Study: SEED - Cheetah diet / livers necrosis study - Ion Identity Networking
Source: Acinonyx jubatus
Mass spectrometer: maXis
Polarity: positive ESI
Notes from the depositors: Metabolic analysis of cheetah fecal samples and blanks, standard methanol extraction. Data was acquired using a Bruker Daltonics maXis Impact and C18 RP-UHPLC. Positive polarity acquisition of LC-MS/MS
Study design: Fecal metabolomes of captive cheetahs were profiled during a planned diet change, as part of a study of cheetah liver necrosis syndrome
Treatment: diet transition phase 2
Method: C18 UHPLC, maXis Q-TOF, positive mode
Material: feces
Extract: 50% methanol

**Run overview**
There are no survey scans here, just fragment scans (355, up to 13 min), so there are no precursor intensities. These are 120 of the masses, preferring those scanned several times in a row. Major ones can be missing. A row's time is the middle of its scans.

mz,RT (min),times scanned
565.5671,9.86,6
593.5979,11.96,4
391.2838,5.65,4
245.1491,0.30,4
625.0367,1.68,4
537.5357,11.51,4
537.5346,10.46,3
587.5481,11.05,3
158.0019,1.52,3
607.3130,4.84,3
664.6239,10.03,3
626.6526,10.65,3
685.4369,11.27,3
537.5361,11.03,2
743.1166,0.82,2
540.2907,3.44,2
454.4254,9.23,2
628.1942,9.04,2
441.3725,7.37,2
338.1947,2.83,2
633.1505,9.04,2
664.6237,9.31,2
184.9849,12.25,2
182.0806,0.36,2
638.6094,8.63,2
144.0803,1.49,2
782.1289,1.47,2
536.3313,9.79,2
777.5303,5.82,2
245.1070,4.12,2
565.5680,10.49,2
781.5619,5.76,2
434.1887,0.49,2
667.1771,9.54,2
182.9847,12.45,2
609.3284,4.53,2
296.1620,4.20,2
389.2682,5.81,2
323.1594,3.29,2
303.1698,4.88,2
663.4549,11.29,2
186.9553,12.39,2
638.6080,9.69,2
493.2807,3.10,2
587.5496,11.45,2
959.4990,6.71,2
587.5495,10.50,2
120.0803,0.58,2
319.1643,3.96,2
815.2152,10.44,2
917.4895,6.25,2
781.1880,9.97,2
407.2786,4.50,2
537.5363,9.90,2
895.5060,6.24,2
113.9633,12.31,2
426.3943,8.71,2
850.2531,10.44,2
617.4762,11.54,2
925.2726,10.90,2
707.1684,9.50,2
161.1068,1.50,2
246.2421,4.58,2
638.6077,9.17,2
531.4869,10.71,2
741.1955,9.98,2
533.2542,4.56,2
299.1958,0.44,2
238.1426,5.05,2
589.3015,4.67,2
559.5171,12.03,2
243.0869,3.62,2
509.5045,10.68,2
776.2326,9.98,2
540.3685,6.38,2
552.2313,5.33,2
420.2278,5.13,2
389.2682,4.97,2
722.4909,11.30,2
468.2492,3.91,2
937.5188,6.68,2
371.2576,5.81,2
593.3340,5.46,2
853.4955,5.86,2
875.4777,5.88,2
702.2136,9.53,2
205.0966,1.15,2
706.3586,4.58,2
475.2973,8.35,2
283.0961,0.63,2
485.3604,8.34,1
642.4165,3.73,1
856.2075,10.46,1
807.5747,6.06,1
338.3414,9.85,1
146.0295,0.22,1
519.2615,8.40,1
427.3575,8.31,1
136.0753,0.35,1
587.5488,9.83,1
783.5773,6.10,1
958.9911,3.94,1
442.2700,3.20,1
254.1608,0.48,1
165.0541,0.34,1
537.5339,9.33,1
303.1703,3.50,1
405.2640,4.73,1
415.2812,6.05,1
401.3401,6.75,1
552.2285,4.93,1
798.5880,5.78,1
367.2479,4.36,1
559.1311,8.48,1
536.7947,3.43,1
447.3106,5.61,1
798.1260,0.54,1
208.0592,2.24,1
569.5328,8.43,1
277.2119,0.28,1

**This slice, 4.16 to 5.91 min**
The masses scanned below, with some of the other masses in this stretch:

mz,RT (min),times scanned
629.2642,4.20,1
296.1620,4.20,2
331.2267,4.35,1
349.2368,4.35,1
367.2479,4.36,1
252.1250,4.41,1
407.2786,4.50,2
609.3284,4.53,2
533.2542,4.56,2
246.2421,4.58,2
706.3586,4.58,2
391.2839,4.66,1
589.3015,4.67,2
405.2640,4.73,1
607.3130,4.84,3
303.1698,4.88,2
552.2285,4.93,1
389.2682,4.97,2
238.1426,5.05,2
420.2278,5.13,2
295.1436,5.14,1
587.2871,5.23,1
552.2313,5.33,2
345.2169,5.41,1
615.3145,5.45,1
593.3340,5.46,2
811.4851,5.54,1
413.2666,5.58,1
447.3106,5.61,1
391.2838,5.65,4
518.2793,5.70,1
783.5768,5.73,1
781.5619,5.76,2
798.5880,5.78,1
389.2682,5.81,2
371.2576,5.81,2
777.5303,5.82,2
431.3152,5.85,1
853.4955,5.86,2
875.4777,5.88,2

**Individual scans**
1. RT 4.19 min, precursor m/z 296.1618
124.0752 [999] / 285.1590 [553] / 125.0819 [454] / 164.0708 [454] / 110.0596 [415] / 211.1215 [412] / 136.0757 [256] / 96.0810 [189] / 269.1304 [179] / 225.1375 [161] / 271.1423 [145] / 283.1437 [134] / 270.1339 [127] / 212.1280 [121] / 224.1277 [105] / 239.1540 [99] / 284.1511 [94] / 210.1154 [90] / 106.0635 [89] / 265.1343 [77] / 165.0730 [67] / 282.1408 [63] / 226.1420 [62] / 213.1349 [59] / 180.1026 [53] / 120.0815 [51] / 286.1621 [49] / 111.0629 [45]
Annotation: Low-mass fragments fit 136.0757 C8H10NO+, 120.0815 C8H10N+, 96.0810 C6H10N+. Possible markers: 136.0757 (tyrosine immonium). No confident formula. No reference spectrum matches.

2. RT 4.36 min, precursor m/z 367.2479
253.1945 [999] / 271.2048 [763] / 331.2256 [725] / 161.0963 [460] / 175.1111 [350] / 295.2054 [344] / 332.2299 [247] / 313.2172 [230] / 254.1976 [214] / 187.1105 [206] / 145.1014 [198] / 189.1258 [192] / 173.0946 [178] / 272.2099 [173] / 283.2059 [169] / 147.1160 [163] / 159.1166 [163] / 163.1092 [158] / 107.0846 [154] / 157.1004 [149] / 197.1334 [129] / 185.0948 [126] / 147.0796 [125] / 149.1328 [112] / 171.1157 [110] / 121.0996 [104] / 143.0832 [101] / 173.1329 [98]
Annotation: [M+H]+ of C21H34O5; best candidate, uncertain: Cortolone, CC12CCC(O)CC1CCC1C2C(=O)CC2(C)C1CCC2(O)C(O)CO. Estimated probability 0.55. Class: Steroids and steroid derivatives.
Annotated peaks: 107.0846: C8H11+; 145.1014: C11H13+; 147.0796: C10H11O+; 147.1160: C11H15+; 149.1328: C11H17+; 157.1004: C12H13+; 159.1166: C12H15+; 161.0963: C11H13O+; 171.1157: C13H15+; 173.0946: C12H13O+; 173.1329: C13H17+; 175.1111: C12H15O+; 185.0948: C13H13O+; 187.1105: C13H15O+; 189.1258: C13H17O+; 253.1945: C19H25+; 271.2048: C19H27O+; 283.2059: C20H27O+; 295.2054: C21H27O+; 313.2172: C21H29O2+; 331.2256: C21H31O3+
Ranked candidates for C21H34O5 [M+H]+: 0.55 Cortolone, CC12CCC(O)CC1CCC1C2C(=O)CC2(C)C1CCC2(O)C(O)CO; 0.45 something else

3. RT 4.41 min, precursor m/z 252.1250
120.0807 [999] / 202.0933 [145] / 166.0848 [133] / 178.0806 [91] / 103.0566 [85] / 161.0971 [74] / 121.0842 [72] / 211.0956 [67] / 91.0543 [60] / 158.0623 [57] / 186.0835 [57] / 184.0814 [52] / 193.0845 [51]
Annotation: Low-mass fragments fit 120.0807 C8H10N+, 91.0543 C7H7+. Possible markers: 120.0807 (phenylalanine immonium). Candidate ion formulas, none certain: C10H22NO4S+, score 0.20. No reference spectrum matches.

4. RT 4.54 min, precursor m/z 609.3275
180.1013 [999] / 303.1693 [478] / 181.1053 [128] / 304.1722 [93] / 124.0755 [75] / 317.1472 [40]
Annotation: Likely formula C33H44N4O7 ([M+H]+, ion C33H45N4O7+). Estimated probability 0.87. Class: Tetrapyrroles and derivatives.
Annotated peaks: 124.0755: C7H10NO+; 180.1013: C10H14NO2+; 303.1693: C17H23N2O3+; 317.1472: C17H21N2O4+

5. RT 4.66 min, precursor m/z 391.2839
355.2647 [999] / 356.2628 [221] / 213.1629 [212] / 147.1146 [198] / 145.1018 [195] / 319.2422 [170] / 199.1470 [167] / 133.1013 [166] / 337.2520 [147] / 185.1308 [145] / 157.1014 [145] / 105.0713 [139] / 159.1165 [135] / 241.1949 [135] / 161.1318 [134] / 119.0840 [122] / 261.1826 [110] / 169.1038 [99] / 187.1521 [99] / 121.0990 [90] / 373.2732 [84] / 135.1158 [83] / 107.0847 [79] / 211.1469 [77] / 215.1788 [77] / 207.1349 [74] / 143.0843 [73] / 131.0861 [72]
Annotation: Ion formula C24H39O4+; adduct and structure open. Estimated probability 1.00. Class: Steroids and steroid derivatives.
Annotated peaks: 107.0847: C8H11+; 119.0840: C9H11+; 131.0861: C10H11+; 133.1013: C10H13+; 135.1158: C10H15+; 143.0843: C11H11+; 145.1018: C11H13+; 157.1014: C12H13+; 159.1165: C12H15+; 161.1318: C12H17+; 185.1308: C14H17+; 199.1470: C15H19+; 211.1469: C16H19+; 213.1629: C16H21+; 215.1788: C16H23+; 241.1949: C18H25+; 261.1826: C17H25O2+; 319.2422: C24H31+; 337.2520: C24H33O+; 373.2732: C24H37O3+

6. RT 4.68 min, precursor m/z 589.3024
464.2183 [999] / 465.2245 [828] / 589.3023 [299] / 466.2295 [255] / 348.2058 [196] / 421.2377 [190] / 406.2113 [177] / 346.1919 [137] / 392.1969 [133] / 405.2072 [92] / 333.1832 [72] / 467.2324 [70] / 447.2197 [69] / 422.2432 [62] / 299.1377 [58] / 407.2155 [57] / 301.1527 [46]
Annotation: Likely formula C33H40N4O6 ([M+H]+, ion C33H41N4O6+). Estimated probability 0.87. Class: Tetrapyrroles and derivatives.
Annotated peaks: 299.1377: C17H19N2O3+; 301.1527: C17H21N2O3+; 333.1832: C23H25O2+; 348.2058: C22H26N3O+; 406.2113: C24H28N3O3+; 447.2197: C22H31N4O6+; 465.2245: C28H33O6+; 589.3023: C33H41N4O6+ precursor
Ranked candidates for C33H40N4O6 [M+H]+: 0.13 CC=C1C(=CC2=NC(=Cc3[nH]c(CC4NC(=O)C(CC)=C4C)c(C)c3CCC(=O)O)C(CCC(=O)O)=C2C)NC(=O)C1C (in silico); 0.87 something else

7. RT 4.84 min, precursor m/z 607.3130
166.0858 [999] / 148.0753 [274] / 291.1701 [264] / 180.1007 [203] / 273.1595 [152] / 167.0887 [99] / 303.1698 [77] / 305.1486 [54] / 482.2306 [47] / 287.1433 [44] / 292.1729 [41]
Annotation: Likely formula C33H42N4O7 ([M+H]+, ion C33H43N4O7+). Estimated probability 0.72. Class: Tetrapyrroles and derivatives.
Annotated peaks: 148.0753: C9H10NO+; 166.0858: C9H12NO2+; 180.1007: C10H14NO2+; 273.1595: C16H21N2O2+; 287.1433: C21H19O+; 291.1701: C16H23N2O3+; 303.1698: C17H23N2O3+; 305.1486: C16H21N2O4+; 482.2306: C31H32NO4+

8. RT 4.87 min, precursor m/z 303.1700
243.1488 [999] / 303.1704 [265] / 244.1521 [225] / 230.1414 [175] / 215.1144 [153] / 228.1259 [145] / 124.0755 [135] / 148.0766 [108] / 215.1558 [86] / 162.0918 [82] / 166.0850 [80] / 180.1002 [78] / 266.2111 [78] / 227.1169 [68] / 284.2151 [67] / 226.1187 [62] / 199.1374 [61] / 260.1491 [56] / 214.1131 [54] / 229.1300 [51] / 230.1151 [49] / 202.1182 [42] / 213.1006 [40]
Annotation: [M+H]+ of C17H22N2O3; a weak lead is CCC1=C(C)C(=O)NC1=Cc1[nH]c(C)c(CCC(=O)O)c1C or something close to it. Estimated probability 0.51. Class: Tetrapyrroles and derivatives.
Annotated peaks: 124.0755: C7H10NO+; 162.0918: C10H12NO+; 166.0850: C9H12NO2+; 180.1002: C10H14NO2+; 213.1006: C13H13N2O+; 227.1169: C14H15N2O+; 228.1259: C14H16N2O+•; 230.1151: C14H16NO2+; 230.1414: C14H18N2O+•; 243.1488: C15H19N2O+; 303.1704: C17H23N2O3+ precursor
Ranked candidates for C17H22N2O3 [M+H]+: 0.10 CCC1=C(C)C(=O)NC1=Cc1[nH]c(C)c(CCC(=O)O)c1C; 0.04 CCC1=C(CC)C(=Cc2[nH]cc(CCC(=O)O)c2C)NC1=O; 0.03 CCC1=C(C)C(=O)NC1=Cc1cc(C)c(CCCC(=O)O)[nH]1; 0.83 something else

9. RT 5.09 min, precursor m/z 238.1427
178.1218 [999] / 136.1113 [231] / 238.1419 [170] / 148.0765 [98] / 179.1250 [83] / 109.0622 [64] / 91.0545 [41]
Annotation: Likely formula C13H19NO3 ([M+H]+, ion C13H20NO3+). Estimated probability 0.85.
Annotated peaks: 91.0545: C7H7+; 136.1113: C9H14N+; 178.1218: C11H16NO+; 238.1419: C13H20NO3+ precursor

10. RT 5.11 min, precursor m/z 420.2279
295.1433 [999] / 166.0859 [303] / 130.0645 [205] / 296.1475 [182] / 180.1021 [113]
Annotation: Ion formula probably C25H30N3O3+. Estimated probability 0.61.
Annotated peaks: 130.0645: C9H8N+; 166.0859: C9H12NO2+; 180.1021: C10H14NO2+; 295.1433: C18H19N2O2+

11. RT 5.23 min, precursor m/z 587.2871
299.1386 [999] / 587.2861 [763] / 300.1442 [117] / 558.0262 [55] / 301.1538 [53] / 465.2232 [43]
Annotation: Likely formula C33H38N4O6 ([M+H]+, ion C33H39N4O6+). Estimated probability 0.71.
Annotated peaks: 299.1386: C17H19N2O3+; 301.1538: C17H21N2O3+; 465.2232: C28H33O6+
Ranked candidates for C33H38N4O6 [M+H]+: 0.42 C=CC1=C(C)C(=O)NC1=Cc1[nH]c(Cc2[nH]c(CC3=NC(=O)C(CC)=C3C)c(C)c2CCC(=O)O)c(CCC(=O)O)c1C; 0.58 something else

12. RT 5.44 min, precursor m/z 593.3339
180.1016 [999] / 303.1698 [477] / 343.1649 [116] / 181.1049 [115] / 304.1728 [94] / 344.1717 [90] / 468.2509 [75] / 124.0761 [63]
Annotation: [M+H]+ of C33H44N4O6; best candidate, uncertain: Urobilinogen, CCC1=C(C)C(Cc2[nH]c(Cc3[nH]c(CC4NC(=O)C(C)=C4CC)c(C)c3CCC(=O)O)c(CCC(=O)O)c2C)NC1=O. Estimated probability 0.65. Class: Tetrapyrroles and derivatives.
Annotated peaks: 124.0761: C7H10NO+; 180.1016: C10H14NO2+; 303.1698: C17H23N2O3+; 343.1649: C19H23N2O4+
Ranked candidates for C33H44N4O6 [M+H]+: 0.65 Urobilinogen, CCC1=C(C)C(Cc2[nH]c(Cc3[nH]c(CC4NC(=O)C(C)=C4CC)c(C)c3CCC(=O)O)c(CCC(=O)O)c2C)NC1=O; 0.06 CCC1=C(C)C(Cc2[nH]c(Cc3[nH]c(CC4NC(=O)C(CC)=C4C)c(C)c3CCC(=O)O)c(CCC(=O)O)c2C)NC1=O; 0.29 something else

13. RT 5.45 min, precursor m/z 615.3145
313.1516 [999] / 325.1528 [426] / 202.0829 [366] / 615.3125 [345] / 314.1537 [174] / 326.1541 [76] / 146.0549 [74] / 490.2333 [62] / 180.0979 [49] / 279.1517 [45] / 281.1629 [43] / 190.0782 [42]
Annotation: Appears at about the same time as scan 12, and together they fit one molecule, C33H44N4O6, as [M+H]+ there and [M+Na]+ here. [M+Na]+ of C33H44N4O6, probably Urobilinogen, CCC1=C(C)C(Cc2[nH]c(Cc3[nH]c(CC4NC(=O)C(C)=C4CC)c(C)c3CCC(=O)O)c(CCC(=O)O)c2C)NC1=O. Estimated probability 0.73. Class: Tetrapyrroles and derivatives.
Annotated peaks: 146.0549: C4H8N3O3+; 190.0782: C4H13N3NaO4+; 615.3125: C33H44N4NaO6+ precursor
Ranked candidates for C33H44N4O6 [M+Na]+: 0.73 Urobilinogen, CCC1=C(C)C(Cc2[nH]c(Cc3[nH]c(CC4NC(=O)C(C)=C4CC)c(C)c3CCC(=O)O)c(CCC(=O)O)c2C)NC1=O; 0.08 CCC1=C(C)C(Cc2[nH]c(Cc3[nH]c(CC4NC(=O)C(CC)=C4C)c(C)c3CCC(=O)O)c(CCC(=O)O)c2C)NC1=O; 0.19 something else

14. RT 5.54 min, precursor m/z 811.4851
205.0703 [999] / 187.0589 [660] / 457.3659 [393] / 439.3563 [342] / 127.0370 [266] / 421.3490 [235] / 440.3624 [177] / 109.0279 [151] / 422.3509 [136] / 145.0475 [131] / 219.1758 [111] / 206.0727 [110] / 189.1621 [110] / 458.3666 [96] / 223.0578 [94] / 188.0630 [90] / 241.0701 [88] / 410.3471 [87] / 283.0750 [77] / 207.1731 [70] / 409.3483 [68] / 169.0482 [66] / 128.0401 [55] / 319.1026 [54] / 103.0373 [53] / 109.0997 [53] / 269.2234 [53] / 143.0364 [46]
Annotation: Likely formula C43H70O14 ([M+H]+, ion C43H71O14+). This scan alone may not settle the call. Estimated probability 0.88.
Annotated peaks: 109.0279: C6H5O2+; 109.0997: C8H13+; 169.0482: C8H9O4+; 187.0589: C8H11O5+; 189.1621: C14H21+; 205.0703: C8H13O6+; 207.1731: C14H23O+; 223.0578: C11H11O5+; 241.0701: C11H13O6+; 283.0750: C20H11O2+; 319.1026: C13H19O9+; 421.3490: C23H49O6+; 422.3509: C30H46O+•; 439.3563: C30H47O2+; 440.3624: C30H48O2+•; 457.3659: C30H49O3+

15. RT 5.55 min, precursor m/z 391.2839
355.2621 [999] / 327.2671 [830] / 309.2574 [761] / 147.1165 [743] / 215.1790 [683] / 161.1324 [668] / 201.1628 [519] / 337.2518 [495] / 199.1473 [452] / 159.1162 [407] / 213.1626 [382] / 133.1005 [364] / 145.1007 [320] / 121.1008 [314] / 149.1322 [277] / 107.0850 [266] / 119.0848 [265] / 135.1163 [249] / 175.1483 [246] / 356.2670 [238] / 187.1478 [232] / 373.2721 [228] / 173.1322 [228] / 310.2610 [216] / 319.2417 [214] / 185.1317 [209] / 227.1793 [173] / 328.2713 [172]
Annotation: [M+H]+, C24H38O4, CC(CCC(=O)O)C1CCC2C3CCC4CC(O)CCC4(C)C3CC(=O)C12C, 12-Ketolithocholic acid [level 2]. Class: Steroids and steroid derivatives.
Annotated peaks: 107.0850: C8H11+; 119.0848: C9H11+; 121.1008: C9H13+; 133.1005: C10H13+; 135.1163: C10H15+; 145.1007: C11H13+; 147.1165: C11H15+; 149.1322: C11H17+; 159.1162: C12H15+; 161.1324: C12H17+; 173.1322: C13H17+; 175.1483: C13H19+; 185.1317: C14H17+; 187.1478: C14H19+; 199.1473: C15H19+; 201.1628: C15H21+; 213.1626: C16H21+; 215.1790: C16H23+; 227.1793: C17H23+; 309.2574: C23H33+; 319.2417: C24H31+; 327.2671: C23H35O+; 337.2518: C24H33O+; 355.2621: C24H35O2+; 373.2721: C24H37O3+

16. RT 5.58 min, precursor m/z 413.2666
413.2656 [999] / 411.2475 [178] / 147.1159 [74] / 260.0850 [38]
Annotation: Comes out with scan 15, and together they fit one molecule, C24H38O4, as [M+H]+ there and [M+Na]+ here. That would make the ion C24H38NaO4+.

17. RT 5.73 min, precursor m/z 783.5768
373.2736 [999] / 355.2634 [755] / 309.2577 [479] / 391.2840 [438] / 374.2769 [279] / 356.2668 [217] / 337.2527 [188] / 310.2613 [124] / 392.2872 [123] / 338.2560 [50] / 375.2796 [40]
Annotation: [M+H]+ of C48H78O8; a weak lead is CC(CCC(=O)O)C1CCC2C3C(O)CC4CC(OC(=O)CCC(C)C5CCC6C7C(O)CC8CC(O)CCC8(C)C7CC(O)C56C)CCC4(C)C3CCC12C or something close to it. This scan alone may not settle the call. Estimated probability 0.50.
Annotated peaks: 309.2577: C23H33+; 337.2527: C24H33O+; 355.2634: C24H35O2+; 373.2736: C24H37O3+; 391.2840: C24H39O4+
Ranked candidates for C48H78O8 [M+H]+: 0.27 CC(CCC(=O)O)C1CCC2C3C(O)CC4CC(OC(=O)CCC(C)C5CCC6C7C(O)CC8CC(O)CCC8(C)C7CC(O)C56C)CCC4(C)C3CCC12C; 0.07 CC(CCC(=O)OC1CCC2(C)C(C1)CC(O)C1C2CC(O)C2(C)C(C(C)CCC(=O)O)CCC12)C1CCC2C3CCC4CC(O)CCC4(C)C3CC(O)C12C; 0.05 CC(CCC(=O)OC1CCC2(C)C(C1)CC(O)C1C2CC(O)C2(C)C(C(C)CCC(=O)O)CCC12)C1CCC2C3C(O)CC4CC(O)CCC4(C)C3CCC12C; 0.61 something else

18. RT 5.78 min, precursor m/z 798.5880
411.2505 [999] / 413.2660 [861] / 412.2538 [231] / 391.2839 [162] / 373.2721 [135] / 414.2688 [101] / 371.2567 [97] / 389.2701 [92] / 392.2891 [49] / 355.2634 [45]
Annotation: [2M+NH4]+ of C24H38O4; a weak lead is 3a,7k-chenodeoxy-cholic-acid, CC(CCC(=O)O)C1CCC2C3C(=O)CC4CC(O)CCC4(C)C3CCC12C or something close to it. This ion alone may not settle the call. Estimated probability 0.53.
Annotated peaks: 355.2634: C24H35O2+; 371.2567: C24H35O3+; 373.2721: C24H37O3+; 391.2839: C24H39O4+; 411.2505: C26H35O4+; 413.2660: C26H37O4+

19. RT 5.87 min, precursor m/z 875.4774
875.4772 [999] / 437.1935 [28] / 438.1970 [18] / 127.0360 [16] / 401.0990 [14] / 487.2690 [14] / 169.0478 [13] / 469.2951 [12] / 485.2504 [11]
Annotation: Ion formula probably C45H72NaO15+. This scan alone may not settle the call. Estimated probability 0.79.
Annotated peaks: 127.0360: C4H8NaO3+; 469.2951: C29H41O5+; 487.2690: C28H39O7+; 875.4772: C45H72NaO15+ precursor

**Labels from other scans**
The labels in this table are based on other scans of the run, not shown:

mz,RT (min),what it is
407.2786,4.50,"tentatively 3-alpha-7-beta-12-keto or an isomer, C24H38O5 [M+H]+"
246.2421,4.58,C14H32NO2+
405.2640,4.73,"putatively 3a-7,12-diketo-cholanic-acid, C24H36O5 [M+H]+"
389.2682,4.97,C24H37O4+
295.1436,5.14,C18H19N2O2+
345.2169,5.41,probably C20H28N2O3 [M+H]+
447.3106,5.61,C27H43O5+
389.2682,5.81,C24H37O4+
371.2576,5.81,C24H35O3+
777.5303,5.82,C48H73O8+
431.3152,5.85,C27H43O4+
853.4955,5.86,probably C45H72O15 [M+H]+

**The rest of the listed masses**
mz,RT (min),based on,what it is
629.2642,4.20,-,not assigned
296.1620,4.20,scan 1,not assigned
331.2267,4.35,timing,probably [M+H-2H2O]+ of the molecule that gives 367.2479 (tentatively Cortolone)
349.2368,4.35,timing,probably [M+H-H2O]+ of the molecule that gives 367.2479 (tentatively Cortolone)
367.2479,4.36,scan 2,"tentatively Cortolone, C21H34O5 [M+H]+"
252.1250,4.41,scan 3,not assigned
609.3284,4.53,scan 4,probably C33H44N4O7 [M+H]+
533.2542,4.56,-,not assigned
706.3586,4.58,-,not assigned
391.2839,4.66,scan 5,C24H39O4+
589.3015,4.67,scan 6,probably C33H40N4O6 [M+H]+
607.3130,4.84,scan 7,probably C33H42N4O7 [M+H]+
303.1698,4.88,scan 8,"tentatively CCC1=C(C)C(=O)NC1=Cc1[nH]c(C)c(CCC(=O)O)c1C or an isomer, C17H22N2O3 [M+H]+"
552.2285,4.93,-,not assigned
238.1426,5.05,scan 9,probably C13H19NO3 [M+H]+
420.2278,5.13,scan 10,tentatively C25H30N3O3+
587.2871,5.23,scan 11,probably C33H38N4O6 [M+H]+
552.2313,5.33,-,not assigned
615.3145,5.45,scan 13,"likely Urobilinogen, C33H44N4O6 [M+Na]+"
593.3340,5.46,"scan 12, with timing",probably [M+H]+ of the molecule that gives 615.3145 (likely Urobilinogen)
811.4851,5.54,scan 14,probably C43H70O14 [M+H]+
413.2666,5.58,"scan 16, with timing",probably [M+Na]+ of the molecule that gives 391.2838 (putatively 12-Ketolithocholic acid)
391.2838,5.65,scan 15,"putatively 12-Ketolithocholic acid, C24H38O4 [M+H]+"
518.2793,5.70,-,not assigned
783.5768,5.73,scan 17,"tentatively CC(CCC(=O)O)C1CCC2C3C(O)CC4CC(OC(=O)CCC(C)C5CCC6C7C(O)CC8CC(O)CCC8(C)C7CC(O)C56C)CCC4(C)C3CCC12C or an isomer, C48H78O8 [M+H]+"
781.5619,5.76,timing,"probably [2M+H]+ of the molecule that gives 798.5880 (tentatively 3a,7k-chenodeoxy-cholic-acid or an isomer)"
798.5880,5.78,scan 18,"tentatively 3a,7k-chenodeoxy-cholic-acid or an isomer, C24H38O4 [2M+NH4]+"
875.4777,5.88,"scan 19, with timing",probably [M+Na]+ of the molecule that gives 853.4955 (C45H72O15)

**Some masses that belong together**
- At 4.36 min, 3 masses probably come from one molecule, tentatively Cortolone (C21H34O5): 367.2479 [M+H]+, 349.2368 [M+H-H2O]+ and 331.2267 [M+H-2H2O]+.
- At 5.45 min, 2 masses probably come from one molecule, likely Urobilinogen (C33H44N4O6): 615.3145 [M+Na]+ and 593.3340 [M+H]+.
- At 5.65 min, 2 masses probably come from one molecule, putatively 12-Ketolithocholic acid (C24H38O4): 391.2838 [M+H]+ and 413.2666 [M+Na]+.
- At 5.78 min, 2 masses probably come from one molecule, tentatively 3a,7k-chenodeoxy-cholic-acid or an isomer (C24H38O4): 798.5880 [2M+NH4]+ and 781.5619 [2M+H]+.
- At 5.86 min, 2 masses probably come from one molecule, C45H72O15: 853.4955 [M+H]+ and 875.4777 [M+Na]+.